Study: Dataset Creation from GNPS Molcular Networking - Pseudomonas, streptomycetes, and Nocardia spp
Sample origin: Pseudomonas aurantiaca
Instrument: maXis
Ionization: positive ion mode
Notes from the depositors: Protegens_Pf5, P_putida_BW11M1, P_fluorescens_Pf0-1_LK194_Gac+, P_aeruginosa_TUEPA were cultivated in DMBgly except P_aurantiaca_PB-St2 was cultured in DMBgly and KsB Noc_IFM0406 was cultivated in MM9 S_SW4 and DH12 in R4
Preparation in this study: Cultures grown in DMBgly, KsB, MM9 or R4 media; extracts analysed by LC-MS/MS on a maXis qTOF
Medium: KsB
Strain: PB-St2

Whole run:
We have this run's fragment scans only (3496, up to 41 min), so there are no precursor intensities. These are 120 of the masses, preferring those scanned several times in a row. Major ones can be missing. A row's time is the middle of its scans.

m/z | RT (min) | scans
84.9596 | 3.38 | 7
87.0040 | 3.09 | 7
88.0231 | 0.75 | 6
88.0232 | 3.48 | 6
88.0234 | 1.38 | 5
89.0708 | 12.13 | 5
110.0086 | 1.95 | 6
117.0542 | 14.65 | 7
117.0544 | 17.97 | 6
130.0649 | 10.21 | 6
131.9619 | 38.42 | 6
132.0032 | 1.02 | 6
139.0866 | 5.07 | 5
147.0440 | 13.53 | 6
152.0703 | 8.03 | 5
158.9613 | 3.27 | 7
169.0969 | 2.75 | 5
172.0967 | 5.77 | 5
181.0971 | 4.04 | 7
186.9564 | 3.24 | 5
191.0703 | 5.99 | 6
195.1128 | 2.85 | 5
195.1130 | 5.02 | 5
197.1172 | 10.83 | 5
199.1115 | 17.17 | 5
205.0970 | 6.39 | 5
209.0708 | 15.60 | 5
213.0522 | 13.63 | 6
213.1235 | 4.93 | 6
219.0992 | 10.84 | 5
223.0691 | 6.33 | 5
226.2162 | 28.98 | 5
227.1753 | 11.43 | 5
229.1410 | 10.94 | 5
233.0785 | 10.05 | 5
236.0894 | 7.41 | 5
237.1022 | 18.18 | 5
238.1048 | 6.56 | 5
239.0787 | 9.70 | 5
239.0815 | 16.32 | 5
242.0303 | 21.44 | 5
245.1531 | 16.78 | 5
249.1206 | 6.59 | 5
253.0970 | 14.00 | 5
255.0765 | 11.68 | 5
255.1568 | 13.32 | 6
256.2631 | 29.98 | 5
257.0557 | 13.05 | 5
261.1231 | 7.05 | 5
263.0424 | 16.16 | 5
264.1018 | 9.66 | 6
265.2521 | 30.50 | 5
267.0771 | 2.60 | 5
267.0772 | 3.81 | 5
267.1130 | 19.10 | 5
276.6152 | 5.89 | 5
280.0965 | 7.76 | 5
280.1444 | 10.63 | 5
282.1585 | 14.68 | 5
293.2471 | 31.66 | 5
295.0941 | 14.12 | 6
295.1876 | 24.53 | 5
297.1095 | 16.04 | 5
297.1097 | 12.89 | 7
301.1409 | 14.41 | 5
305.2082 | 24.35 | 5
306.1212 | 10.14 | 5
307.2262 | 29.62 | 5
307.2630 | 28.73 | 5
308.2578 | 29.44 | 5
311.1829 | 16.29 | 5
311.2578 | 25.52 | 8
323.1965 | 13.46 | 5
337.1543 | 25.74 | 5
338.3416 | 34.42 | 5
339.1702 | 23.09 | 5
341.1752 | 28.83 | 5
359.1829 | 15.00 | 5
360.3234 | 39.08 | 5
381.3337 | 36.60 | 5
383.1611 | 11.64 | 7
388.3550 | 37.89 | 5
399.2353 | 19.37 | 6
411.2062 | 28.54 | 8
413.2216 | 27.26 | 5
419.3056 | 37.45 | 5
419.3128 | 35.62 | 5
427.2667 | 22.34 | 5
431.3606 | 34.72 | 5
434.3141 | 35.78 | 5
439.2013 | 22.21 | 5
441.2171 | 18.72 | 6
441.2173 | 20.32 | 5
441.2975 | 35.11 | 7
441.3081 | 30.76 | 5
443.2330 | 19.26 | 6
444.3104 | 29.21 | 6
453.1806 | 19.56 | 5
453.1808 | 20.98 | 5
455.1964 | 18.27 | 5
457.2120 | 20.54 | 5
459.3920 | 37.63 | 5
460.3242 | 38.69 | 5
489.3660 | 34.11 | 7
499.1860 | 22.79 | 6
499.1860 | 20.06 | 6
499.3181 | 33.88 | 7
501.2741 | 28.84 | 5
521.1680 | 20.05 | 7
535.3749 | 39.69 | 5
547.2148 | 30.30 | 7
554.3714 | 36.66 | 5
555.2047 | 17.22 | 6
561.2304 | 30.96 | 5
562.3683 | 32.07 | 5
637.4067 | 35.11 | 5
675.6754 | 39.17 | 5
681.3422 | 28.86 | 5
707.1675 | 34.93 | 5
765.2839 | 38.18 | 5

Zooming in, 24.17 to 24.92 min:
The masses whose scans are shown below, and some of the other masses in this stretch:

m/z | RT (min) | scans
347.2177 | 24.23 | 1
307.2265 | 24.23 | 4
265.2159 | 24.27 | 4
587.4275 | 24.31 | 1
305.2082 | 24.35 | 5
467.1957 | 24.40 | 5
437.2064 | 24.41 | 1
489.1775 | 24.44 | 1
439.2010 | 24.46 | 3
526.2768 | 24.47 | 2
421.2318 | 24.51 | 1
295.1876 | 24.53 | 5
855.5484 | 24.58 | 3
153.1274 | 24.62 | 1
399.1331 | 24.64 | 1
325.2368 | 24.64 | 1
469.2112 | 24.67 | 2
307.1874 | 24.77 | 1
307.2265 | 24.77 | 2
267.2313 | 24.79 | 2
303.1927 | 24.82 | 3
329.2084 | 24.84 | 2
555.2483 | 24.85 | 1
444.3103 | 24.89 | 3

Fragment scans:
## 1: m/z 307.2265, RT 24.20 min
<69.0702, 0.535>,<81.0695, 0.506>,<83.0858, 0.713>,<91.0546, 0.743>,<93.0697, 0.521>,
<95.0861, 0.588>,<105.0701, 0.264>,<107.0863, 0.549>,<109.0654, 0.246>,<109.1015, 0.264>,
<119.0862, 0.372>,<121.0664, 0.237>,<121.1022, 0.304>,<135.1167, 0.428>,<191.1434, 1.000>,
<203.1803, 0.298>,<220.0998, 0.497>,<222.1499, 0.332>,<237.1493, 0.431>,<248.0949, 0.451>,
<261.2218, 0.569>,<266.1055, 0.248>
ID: The ion is C19H31O3+. (p = 1.00).
Assigned peaks:
  261.2218 = C18H29O+ (CH2O2 lost)
  237.1493 = C14H21O3+ (C5H10 lost)
  203.1803 = C15H23+
  191.1434 = C13H19O+
  135.1167 = C10H15+
  121.1022 = C9H13+
  119.0862 = C9H11+
  109.1015 = C8H13+
  109.0654 = C7H9O+
  107.0863 = C8H11+
  105.0701 = C8H9+
  95.0861 = C7H11+
  93.0697 = C7H9+
  91.0546 = C7H7+
  83.0858 = C6H11+
  81.0695 = C6H9+
  69.0702 = C5H9+

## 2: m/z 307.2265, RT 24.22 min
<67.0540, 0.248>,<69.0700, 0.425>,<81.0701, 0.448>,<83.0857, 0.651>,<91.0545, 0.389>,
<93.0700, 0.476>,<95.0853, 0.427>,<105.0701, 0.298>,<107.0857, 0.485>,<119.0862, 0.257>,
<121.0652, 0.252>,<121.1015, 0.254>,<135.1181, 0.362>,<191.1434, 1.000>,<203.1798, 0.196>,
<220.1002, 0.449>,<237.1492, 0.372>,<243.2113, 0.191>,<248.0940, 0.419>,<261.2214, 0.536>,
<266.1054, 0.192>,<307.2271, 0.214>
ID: The ion is C19H31O3+. (p = 1.00).
Assigned peaks:
  307.2271 = precursor
  261.2214 = C18H29O+ (CH2O2 lost)
  243.2113 = C18H27+ (CH2O2 + H2O lost)
  237.1492 = C14H21O3+ (C5H10 lost)
  203.1798 = C15H23+
  191.1434 = C13H19O+
  135.1181 = C10H15+
  121.1015 = C9H13+
  121.0652 = C8H9O+
  119.0862 = C9H11+
  107.0857 = C8H11+
  105.0701 = C8H9+
  95.0853 = C7H11+
  93.0700 = C7H9+
  91.0545 = C7H7+
  83.0857 = C6H11+
  81.0701 = C6H9+
  69.0700 = C5H9+
  67.0540 = C5H7+

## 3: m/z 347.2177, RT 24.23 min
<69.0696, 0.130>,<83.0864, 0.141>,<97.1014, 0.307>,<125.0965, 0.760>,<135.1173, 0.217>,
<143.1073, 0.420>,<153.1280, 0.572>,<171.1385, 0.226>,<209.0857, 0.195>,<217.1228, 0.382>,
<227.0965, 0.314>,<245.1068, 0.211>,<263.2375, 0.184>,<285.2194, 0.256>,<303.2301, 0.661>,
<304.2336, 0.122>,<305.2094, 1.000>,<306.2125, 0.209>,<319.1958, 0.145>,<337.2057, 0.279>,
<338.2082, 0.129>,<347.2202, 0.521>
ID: Tentative composition C16H31N2O6+.

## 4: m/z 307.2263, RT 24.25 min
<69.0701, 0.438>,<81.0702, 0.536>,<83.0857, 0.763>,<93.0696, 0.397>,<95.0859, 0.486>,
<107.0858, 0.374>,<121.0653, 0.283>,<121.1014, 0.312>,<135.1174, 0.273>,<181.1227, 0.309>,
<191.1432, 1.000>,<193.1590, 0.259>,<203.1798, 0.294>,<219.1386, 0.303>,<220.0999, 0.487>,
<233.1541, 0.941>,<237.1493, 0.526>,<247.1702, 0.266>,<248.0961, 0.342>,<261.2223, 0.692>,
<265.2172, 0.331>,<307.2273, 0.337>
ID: The ion is C19H31O3+. (p = 1.00).
Assigned peaks:
  307.2273 = precursor
  265.2172 = C17H29O2+ (C2H2O lost)
  261.2223 = C18H29O+ (CH2O2 lost)
  247.1702 = C16H23O2+ (C3H8O lost)
  237.1493 = C14H21O3+ (C5H10 lost)
  233.1541 = C15H21O2+ (C4H10O lost)
  219.1386 = C14H19O2+ (C5H12O lost)
  203.1798 = C15H23+
  193.1590 = C13H21O+
  191.1432 = C13H19O+
  181.1227 = C11H17O2+
  135.1174 = C10H15+
  121.1014 = C9H13+
  121.0653 = C8H9O+
  107.0858 = C8H11+
  95.0859 = C7H11+
  93.0696 = C7H9+
  83.0857 = C6H11+
  81.0702 = C6H9+
  69.0701 = C5H9+

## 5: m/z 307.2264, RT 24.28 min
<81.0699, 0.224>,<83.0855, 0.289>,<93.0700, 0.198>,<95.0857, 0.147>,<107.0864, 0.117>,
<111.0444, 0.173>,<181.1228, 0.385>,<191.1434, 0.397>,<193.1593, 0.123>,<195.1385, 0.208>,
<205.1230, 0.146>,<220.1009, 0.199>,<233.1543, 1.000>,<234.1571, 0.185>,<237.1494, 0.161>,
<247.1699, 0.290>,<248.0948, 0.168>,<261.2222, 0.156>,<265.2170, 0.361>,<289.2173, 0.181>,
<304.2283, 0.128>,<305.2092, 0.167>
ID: The ion is C19H31O3+. (p = 1.00).
Assigned peaks:
  289.2173 = C19H29O2+ (H2O lost)
  265.2170 = C17H29O2+ (C2H2O lost)
  261.2222 = C18H29O+ (CH2O2 lost)
  247.1699 = C16H23O2+ (C3H8O lost)
  237.1494 = C14H21O3+ (C5H10 lost)
  233.1543 = C15H21O2+ (C4H10O lost)
  205.1230 = C13H17O2+
  195.1385 = C12H19O2+
  193.1593 = C13H21O+
  191.1434 = C13H19O+
  181.1228 = C11H17O2+
  111.0444 = C6H7O2+
  107.0864 = C8H11+
  95.0857 = C7H11+
  93.0700 = C7H9+
  83.0855 = C6H11+
  81.0699 = C6H9+

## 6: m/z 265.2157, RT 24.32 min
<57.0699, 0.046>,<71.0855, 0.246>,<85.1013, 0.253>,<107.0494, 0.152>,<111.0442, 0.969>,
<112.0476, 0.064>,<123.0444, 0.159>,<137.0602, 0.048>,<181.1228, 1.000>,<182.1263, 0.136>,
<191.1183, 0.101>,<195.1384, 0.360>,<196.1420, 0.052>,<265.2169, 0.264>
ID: [M+H]+ of C17H28O2; best candidate, uncertain: Resorstatin, CCCCCCc1c(O)cc(CCCCC)cc1O. (p = 0.57). Class: Phenols.
Possible structures for C17H28O2 [M+H]+ (probability):
  Resorstatin, CCCCCCc1c(O)cc(CCCCC)cc1O 57%
  4-hexyl-5-pentylbenzene-1,2-diol, CCCCCCc1cc(O)c(O)cc1CCCCC 3%
  something else 40%
Assigned peaks:
  265.2169 = precursor
  195.1384 = C12H19O2+ (C5H10 lost)
  181.1228 = C11H17O2+ (C6H12 lost)
  137.0602 = C8H9O2+
  123.0444 = C7H7O2+
  111.0442 = C6H7O2+
  107.0494 = C7H7O+
  85.1013 = C6H13+
  71.0855 = C5H11+
  57.0699 = C4H9+

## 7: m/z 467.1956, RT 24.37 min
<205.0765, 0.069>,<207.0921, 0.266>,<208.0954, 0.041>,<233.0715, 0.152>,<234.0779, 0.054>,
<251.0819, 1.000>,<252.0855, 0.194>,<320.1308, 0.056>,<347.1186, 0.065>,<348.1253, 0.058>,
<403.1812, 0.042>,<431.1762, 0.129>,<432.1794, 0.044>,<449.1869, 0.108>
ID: Tentative composition C29H27N2O4+. (p = 0.61).
Assigned peaks:
  449.1869 = C29H25N2O3+ (H2O lost)
  431.1762 = C29H23N2O2+ (2 H2O lost)
  403.1812 = C28H23N2O+ (CH2O2 + H2O lost)
  347.1186 = C24H15N2O+
  251.0819 = C15H11N2O2+
  233.0715 = C15H9N2O+
  207.0921 = C14H11N2+
  205.0765 = C14H9N2+

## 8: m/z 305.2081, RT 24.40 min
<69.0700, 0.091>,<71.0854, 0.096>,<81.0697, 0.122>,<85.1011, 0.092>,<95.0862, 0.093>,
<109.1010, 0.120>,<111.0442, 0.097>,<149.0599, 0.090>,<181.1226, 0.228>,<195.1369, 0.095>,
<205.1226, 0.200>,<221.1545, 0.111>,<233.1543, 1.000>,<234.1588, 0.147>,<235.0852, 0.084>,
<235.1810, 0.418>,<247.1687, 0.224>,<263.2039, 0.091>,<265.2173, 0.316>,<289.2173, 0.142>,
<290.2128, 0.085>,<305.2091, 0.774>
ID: Low-mass fragments fit 111.0442 C6H7O2+, 109.1010 C8H13+, 95.0862 C7H11+, 85.1011 C6H13+, 81.0697 C6H9+, 71.0854 C5H11+, 69.0700 C5H9+.

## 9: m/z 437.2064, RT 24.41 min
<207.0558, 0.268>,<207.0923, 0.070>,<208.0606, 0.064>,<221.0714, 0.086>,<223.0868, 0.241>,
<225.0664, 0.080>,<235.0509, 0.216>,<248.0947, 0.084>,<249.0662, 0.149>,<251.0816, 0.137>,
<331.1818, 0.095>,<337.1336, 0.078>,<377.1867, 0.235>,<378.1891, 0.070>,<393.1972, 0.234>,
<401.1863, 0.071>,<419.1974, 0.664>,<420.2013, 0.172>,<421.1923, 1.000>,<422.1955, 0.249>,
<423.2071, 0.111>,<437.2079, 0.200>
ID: Tentative composition C25H29N2O5+. (p = 0.67).
Assigned peaks:
  437.2079 = precursor
  419.1974 = C25H27N2O4+ (H2O lost)
  401.1863 = C25H25N2O3+ (2 H2O lost)
  377.1867 = C23H25N2O3+ (C2H4O2 lost)
  337.1336 = C23H17N2O+
  331.1818 = C22H23N2O+
  251.0816 = C15H11N2O2+
  249.0662 = C15H9N2O2+
  225.0664 = C13H9N2O2+
  223.0868 = C14H11N2O+
  221.0714 = C14H9N2O+
  207.0923 = C14H11N2+
  207.0558 = C13H7N2O+

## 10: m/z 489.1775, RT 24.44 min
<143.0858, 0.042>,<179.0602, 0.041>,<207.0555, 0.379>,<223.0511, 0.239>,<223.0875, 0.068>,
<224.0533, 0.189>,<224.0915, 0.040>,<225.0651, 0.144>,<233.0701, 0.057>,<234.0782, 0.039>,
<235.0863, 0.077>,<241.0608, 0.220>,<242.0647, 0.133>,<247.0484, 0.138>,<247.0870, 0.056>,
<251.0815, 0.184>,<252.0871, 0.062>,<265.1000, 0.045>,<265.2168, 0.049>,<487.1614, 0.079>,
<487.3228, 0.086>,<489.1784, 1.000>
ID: Low-mass fragments fit 143.0858 C11H11+.

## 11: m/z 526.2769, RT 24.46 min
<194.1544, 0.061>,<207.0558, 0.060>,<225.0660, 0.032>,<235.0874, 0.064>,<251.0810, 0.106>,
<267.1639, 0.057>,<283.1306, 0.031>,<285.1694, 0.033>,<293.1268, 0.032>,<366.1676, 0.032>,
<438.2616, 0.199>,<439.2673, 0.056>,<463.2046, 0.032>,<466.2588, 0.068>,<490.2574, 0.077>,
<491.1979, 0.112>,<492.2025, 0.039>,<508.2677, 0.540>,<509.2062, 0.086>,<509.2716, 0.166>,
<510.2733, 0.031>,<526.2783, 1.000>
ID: Ion C28H41NNaO7+, likely [M+Na]+ of C28H41NO7; structure open. (p = 0.95).
Assigned peaks:
  526.2783 = precursor
  508.2677 = C28H39NNaO6+ (H2O lost)
  438.2616 = C25H37NNaO4+ (C3H4O3 lost)
  366.1676 = C20H25NNaO4+
  285.1694 = C15H25O5+
  283.1306 = C16H20NaO3+
  194.1544 = C12H20NO+

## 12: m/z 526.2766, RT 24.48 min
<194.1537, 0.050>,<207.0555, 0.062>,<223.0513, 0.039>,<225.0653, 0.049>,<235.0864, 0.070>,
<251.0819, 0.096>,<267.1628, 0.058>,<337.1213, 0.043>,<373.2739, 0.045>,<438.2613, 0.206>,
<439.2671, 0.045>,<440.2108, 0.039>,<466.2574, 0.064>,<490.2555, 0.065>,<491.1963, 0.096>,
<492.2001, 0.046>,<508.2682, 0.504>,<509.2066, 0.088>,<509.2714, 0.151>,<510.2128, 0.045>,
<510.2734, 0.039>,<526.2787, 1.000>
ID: Ion C28H41NNaO7+, likely [M+Na]+ of C28H41NO7; structure open. (p = 0.95).
Assigned peaks:
  526.2787 = precursor
  508.2682 = C28H39NNaO6+ (H2O lost)
  466.2574 = C26H37NNaO5+ (C2H4O2 lost)
  438.2613 = C25H37NNaO4+ (C3H4O3 lost)
  373.2739 = C24H37O3+
  267.1628 = C18H21NO+•
  194.1537 = C12H20NO+

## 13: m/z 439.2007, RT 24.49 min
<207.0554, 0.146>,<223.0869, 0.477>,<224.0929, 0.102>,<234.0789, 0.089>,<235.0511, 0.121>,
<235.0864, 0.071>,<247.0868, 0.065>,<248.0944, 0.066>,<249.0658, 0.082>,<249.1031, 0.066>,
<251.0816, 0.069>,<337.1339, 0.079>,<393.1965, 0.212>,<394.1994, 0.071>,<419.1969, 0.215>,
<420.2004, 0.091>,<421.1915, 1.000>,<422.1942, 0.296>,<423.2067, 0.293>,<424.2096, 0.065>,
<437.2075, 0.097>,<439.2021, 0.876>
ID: Formula C28H26N2O3 ([M+H]+), rings plus double bonds: 17. No structure assigned.
Assigned peaks:
  439.2021 = precursor
  421.1915 = C28H25N2O2+ (H2O lost)
  393.1965 = C27H25N2O+ (CH2O2 lost)
  337.1339 = C23H17N2O+
  251.0816 = C15H11N2O2+
  249.1031 = C16H13N2O+
  249.0658 = C15H9N2O2+
  247.0868 = C16H11N2O+
  235.0864 = C15H11N2O+
  223.0869 = C14H11N2O+
  207.0554 = C13H7N2O+

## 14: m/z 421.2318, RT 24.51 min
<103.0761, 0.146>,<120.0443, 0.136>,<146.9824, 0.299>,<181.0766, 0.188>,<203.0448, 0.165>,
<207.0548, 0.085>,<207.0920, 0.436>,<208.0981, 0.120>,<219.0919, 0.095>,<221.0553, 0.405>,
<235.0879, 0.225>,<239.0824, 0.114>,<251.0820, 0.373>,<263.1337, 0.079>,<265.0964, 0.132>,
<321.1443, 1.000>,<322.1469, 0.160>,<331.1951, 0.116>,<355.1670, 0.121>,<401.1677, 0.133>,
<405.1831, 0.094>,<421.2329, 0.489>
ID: [M+Na]+ of C18H39O7P; best candidate, uncertain: Tri(butoxyethyl)phosphate, CCCCOCCOP(=O)(OCCOCCCC)OCCOCCCC. (p = 0.58).
Possible structures for C18H39O7P [M+Na]+ (probability):
  Tri(butoxyethyl)phosphate, CCCCOCCOP(=O)(OCCOCCCC)OCCOCCCC 63%
  something else 37%
Assigned peaks:
  421.2329 = precursor
  321.1443 = C12H27NaO6P+
  221.0553 = C6H15NaO5P+
  203.0448 = C6H13NaO4P+
  146.9824 = C2H5NaO4P+
  103.0761 = C5H11O2+

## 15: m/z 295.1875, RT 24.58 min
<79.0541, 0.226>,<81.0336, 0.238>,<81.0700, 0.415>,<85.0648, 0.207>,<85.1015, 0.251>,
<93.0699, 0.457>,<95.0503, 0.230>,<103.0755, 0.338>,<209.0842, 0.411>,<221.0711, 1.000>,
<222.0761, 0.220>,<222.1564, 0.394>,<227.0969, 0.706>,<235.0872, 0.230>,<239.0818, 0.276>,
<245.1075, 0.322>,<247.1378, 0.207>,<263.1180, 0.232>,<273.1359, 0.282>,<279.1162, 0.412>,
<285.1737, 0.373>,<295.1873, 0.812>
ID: Low-mass fragments fit 103.0755 C5H11O2+, 93.0699 C7H9+, 85.1015 C6H13+, 85.0648 C5H9O+, 81.0700 C6H9+, 81.0336 C5H5O+, 79.0541 C6H7+.

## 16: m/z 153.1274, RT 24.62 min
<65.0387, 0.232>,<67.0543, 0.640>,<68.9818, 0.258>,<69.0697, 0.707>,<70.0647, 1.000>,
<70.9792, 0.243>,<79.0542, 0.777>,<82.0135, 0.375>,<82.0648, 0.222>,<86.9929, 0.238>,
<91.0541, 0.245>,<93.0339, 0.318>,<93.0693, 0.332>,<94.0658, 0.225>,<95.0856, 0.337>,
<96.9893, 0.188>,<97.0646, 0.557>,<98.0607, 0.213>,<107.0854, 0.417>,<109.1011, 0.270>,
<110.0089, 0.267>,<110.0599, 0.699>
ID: Losses from the precursor: C2H6O to 107.0854, C4H8 to 97.0646. Low-mass fragments fit 109.1011 C8H13+, 107.0854 C8H11+, 95.0856 C7H11+, 94.0658 C6H8N+, 82.0648 C5H8N+, 79.0542 C6H7+, 69.0697 C5H9+, 67.0543 C5H7+, 65.0387 C5H5+.

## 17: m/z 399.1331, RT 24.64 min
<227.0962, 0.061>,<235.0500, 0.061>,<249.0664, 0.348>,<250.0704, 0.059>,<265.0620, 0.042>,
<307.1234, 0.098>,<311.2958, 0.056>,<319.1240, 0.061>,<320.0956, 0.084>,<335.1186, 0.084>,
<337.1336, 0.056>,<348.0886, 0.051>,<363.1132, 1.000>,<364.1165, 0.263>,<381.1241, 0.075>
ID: Ion C24H19N2O4+, likely [M+H]+ of C24H18N2O4; structure open. (p = 0.93). Class: Diazanaphthalenes.
Assigned peaks:
  381.1241 = C24H17N2O3+ (H2O lost)
  363.1132 = C24H15N2O2+ (2 H2O lost)
  337.1336 = C23H17N2O+ (CH2O3 lost)
  335.1186 = C23H15N2O+ (CH2O2 + H2O lost)
  319.1240 = C23H15N2+ (CH4O4 lost)
  307.1234 = C22H15N2+ (C2H4O4 lost)
  265.0620 = C15H9N2O3+
  249.0664 = C15H9N2O2+

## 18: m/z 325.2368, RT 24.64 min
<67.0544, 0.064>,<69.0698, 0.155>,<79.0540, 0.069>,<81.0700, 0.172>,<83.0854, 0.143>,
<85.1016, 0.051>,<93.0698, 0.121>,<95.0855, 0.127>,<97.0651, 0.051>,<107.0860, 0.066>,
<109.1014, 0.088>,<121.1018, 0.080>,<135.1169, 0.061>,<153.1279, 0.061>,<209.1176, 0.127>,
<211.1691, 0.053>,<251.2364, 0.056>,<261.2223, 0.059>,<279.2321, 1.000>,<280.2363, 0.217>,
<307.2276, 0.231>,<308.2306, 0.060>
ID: The ion is C19H33O4+. This ion alone may not settle the call. (p = 0.96).
Assigned peaks:
  307.2276 = C19H31O3+ (H2O lost)
  279.2321 = C18H31O2+ (CH2O2 lost)
  261.2223 = C18H29O+ (CH2O2 + H2O lost)
  211.1691 = C13H23O2+
  209.1176 = C12H17O3+
  153.1279 = C10H17O+
  135.1169 = C10H15+
  121.1018 = C9H13+
  109.1014 = C8H13+
  107.0860 = C8H11+
  97.0651 = C6H9O+
  95.0855 = C7H11+
  93.0698 = C7H9+
  85.1016 = C6H13+
  83.0854 = C6H11+
  81.0700 = C6H9+
  79.0540 = C6H7+
  69.0698 = C5H9+
  67.0544 = C5H7+

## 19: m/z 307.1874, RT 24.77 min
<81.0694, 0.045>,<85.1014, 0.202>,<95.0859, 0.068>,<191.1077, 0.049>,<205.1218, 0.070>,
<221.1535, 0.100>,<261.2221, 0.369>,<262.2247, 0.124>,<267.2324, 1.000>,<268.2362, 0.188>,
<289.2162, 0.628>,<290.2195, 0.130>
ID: Low-mass fragments fit 95.0859 C7H11+, 85.1014 C6H13+.

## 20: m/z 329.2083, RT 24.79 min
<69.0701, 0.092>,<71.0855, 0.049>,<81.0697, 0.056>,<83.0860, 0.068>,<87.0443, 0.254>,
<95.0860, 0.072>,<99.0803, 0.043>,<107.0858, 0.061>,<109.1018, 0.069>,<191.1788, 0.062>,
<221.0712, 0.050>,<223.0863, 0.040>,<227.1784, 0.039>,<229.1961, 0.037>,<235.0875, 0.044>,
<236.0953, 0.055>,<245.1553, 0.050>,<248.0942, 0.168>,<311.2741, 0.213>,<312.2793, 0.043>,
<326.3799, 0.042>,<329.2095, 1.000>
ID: Tentative composition C19H30NaO3+. This ion alone may not settle the call. (p = 0.89).
Assigned peaks:
  329.2095 = precursor
  229.1961 = C17H25+
  109.1018 = C8H13+
  107.0858 = C8H11+
  99.0803 = C6H11O+
  95.0860 = C7H11+
  87.0443 = C4H7O2+
  83.0860 = C6H11+
  81.0697 = C6H9+
  71.0855 = C5H11+
  69.0701 = C5H9+

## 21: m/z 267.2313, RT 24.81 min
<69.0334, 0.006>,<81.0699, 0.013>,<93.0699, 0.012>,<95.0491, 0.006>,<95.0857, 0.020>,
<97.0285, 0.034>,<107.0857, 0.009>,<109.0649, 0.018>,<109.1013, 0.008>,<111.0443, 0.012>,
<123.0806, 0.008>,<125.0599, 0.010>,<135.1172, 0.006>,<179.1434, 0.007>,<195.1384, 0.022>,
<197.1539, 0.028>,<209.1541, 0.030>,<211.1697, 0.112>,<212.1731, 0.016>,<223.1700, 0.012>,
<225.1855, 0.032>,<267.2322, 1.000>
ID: Ion C17H31O2+, likely [M+H]+ of C17H30O2; structure open. (p = 0.99).
Assigned peaks:
  267.2322 = precursor
  225.1855 = C14H25O2+ (C3H6 lost)
  223.1700 = C14H23O2+ (C3H8 lost)
  211.1697 = C13H23O2+ (C4H8 lost)
  209.1541 = C13H21O2+ (C4H10 lost)
  197.1539 = C12H21O2+ (C5H10 lost)
  195.1384 = C12H19O2+ (C5H12 lost)
  179.1434 = C12H19O+ (C5H12O lost)
  135.1172 = C10H15+
  125.0599 = C7H9O2+
  123.0806 = C8H11O+
  111.0443 = C6H7O2+
  109.1013 = C8H13+
  109.0649 = C7H9O+
  107.0857 = C8H11+
  97.0285 = C5H5O2+
  95.0857 = C7H11+
  95.0491 = C6H7O+
  93.0699 = C7H9+
  81.0699 = C6H9+
  69.0334 = C4H5O+

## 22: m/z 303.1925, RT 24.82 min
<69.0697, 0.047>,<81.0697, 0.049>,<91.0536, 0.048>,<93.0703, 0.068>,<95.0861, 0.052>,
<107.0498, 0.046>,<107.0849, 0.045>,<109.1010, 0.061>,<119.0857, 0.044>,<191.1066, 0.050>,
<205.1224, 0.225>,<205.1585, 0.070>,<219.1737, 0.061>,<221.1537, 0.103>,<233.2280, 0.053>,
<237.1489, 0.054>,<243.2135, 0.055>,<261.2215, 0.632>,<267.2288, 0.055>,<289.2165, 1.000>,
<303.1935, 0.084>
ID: Low-mass fragments fit 109.1010 C8H13+, 95.0861 C7H11+, 93.0703 C7H9+.

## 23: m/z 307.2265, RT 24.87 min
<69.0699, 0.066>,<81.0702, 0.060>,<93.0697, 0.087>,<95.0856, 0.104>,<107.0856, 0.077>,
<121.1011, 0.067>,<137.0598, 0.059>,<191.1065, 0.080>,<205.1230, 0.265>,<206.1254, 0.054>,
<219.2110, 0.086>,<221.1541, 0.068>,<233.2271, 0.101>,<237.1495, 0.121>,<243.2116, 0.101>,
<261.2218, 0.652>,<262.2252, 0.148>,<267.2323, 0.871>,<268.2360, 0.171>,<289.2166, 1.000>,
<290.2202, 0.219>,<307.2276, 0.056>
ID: The ion is C19H31O3+. (p = 0.99).
Assigned peaks:
  307.2276 = precursor
  289.2166 = C19H29O2+ (H2O lost)
  261.2218 = C18H29O+ (CH2O2 lost)
  243.2116 = C18H27+ (CH2O2 + H2O lost)
  237.1495 = C14H21O3+ (C5H10 lost)
  233.2271 = C17H29+ (C2H2O3 lost)
  221.1541 = C14H21O2+ (C5H10O lost)
  219.2110 = C16H27+ (C3H4O3 lost)
  205.1230 = C13H17O2+
  191.1065 = C12H15O2+
  137.0598 = C8H9O2+
  121.1011 = C9H13+
  107.0856 = C8H11+
  95.0856 = C7H11+
  93.0697 = C7H9+
  81.0702 = C6H9+
  69.0699 = C5H9+

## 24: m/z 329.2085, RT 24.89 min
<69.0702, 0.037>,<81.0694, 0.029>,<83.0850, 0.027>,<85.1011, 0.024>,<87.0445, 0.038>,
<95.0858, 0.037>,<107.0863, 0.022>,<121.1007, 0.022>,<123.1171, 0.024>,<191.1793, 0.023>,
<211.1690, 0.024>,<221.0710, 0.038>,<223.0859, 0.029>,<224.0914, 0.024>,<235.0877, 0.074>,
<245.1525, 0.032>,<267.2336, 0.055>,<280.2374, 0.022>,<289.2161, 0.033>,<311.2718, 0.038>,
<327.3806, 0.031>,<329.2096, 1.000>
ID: The ion is C19H30NaO3+. This ion alone may not settle the call.

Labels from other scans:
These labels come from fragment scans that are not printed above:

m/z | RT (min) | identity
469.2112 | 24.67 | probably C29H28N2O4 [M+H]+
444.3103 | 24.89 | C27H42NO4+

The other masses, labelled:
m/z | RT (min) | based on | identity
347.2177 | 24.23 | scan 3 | tentatively C16H31N2O6+
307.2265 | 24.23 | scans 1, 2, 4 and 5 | C19H31O3+
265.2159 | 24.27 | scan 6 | tentatively Resorstatin, C17H28O2 [M+H]+
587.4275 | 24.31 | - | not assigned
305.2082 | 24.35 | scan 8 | not assigned
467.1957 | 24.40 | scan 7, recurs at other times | tentatively C29H27N2O4+ (perhaps background, or a peak's tail)
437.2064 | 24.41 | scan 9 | tentatively C25H29N2O5+
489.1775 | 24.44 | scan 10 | not assigned
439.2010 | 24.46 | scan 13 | probably C28H26N2O3 [M+H]+
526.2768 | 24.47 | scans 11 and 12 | probably C28H41NO7 [M+Na]+
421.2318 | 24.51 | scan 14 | tentatively Tri(butoxyethyl)phosphate, C18H39O7P [M+Na]+, usually a lab contaminant
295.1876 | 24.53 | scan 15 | not assigned
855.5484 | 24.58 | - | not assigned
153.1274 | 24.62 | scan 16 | not assigned
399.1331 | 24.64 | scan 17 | probably C24H18N2O4 [M+H]+
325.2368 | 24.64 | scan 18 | probably C19H33O4+
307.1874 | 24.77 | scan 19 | not assigned
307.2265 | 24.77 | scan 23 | C19H31O3+
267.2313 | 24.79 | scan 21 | probably C17H30O2 [M+H]+
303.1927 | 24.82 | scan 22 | not assigned
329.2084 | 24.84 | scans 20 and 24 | tentatively C19H30NaO3+
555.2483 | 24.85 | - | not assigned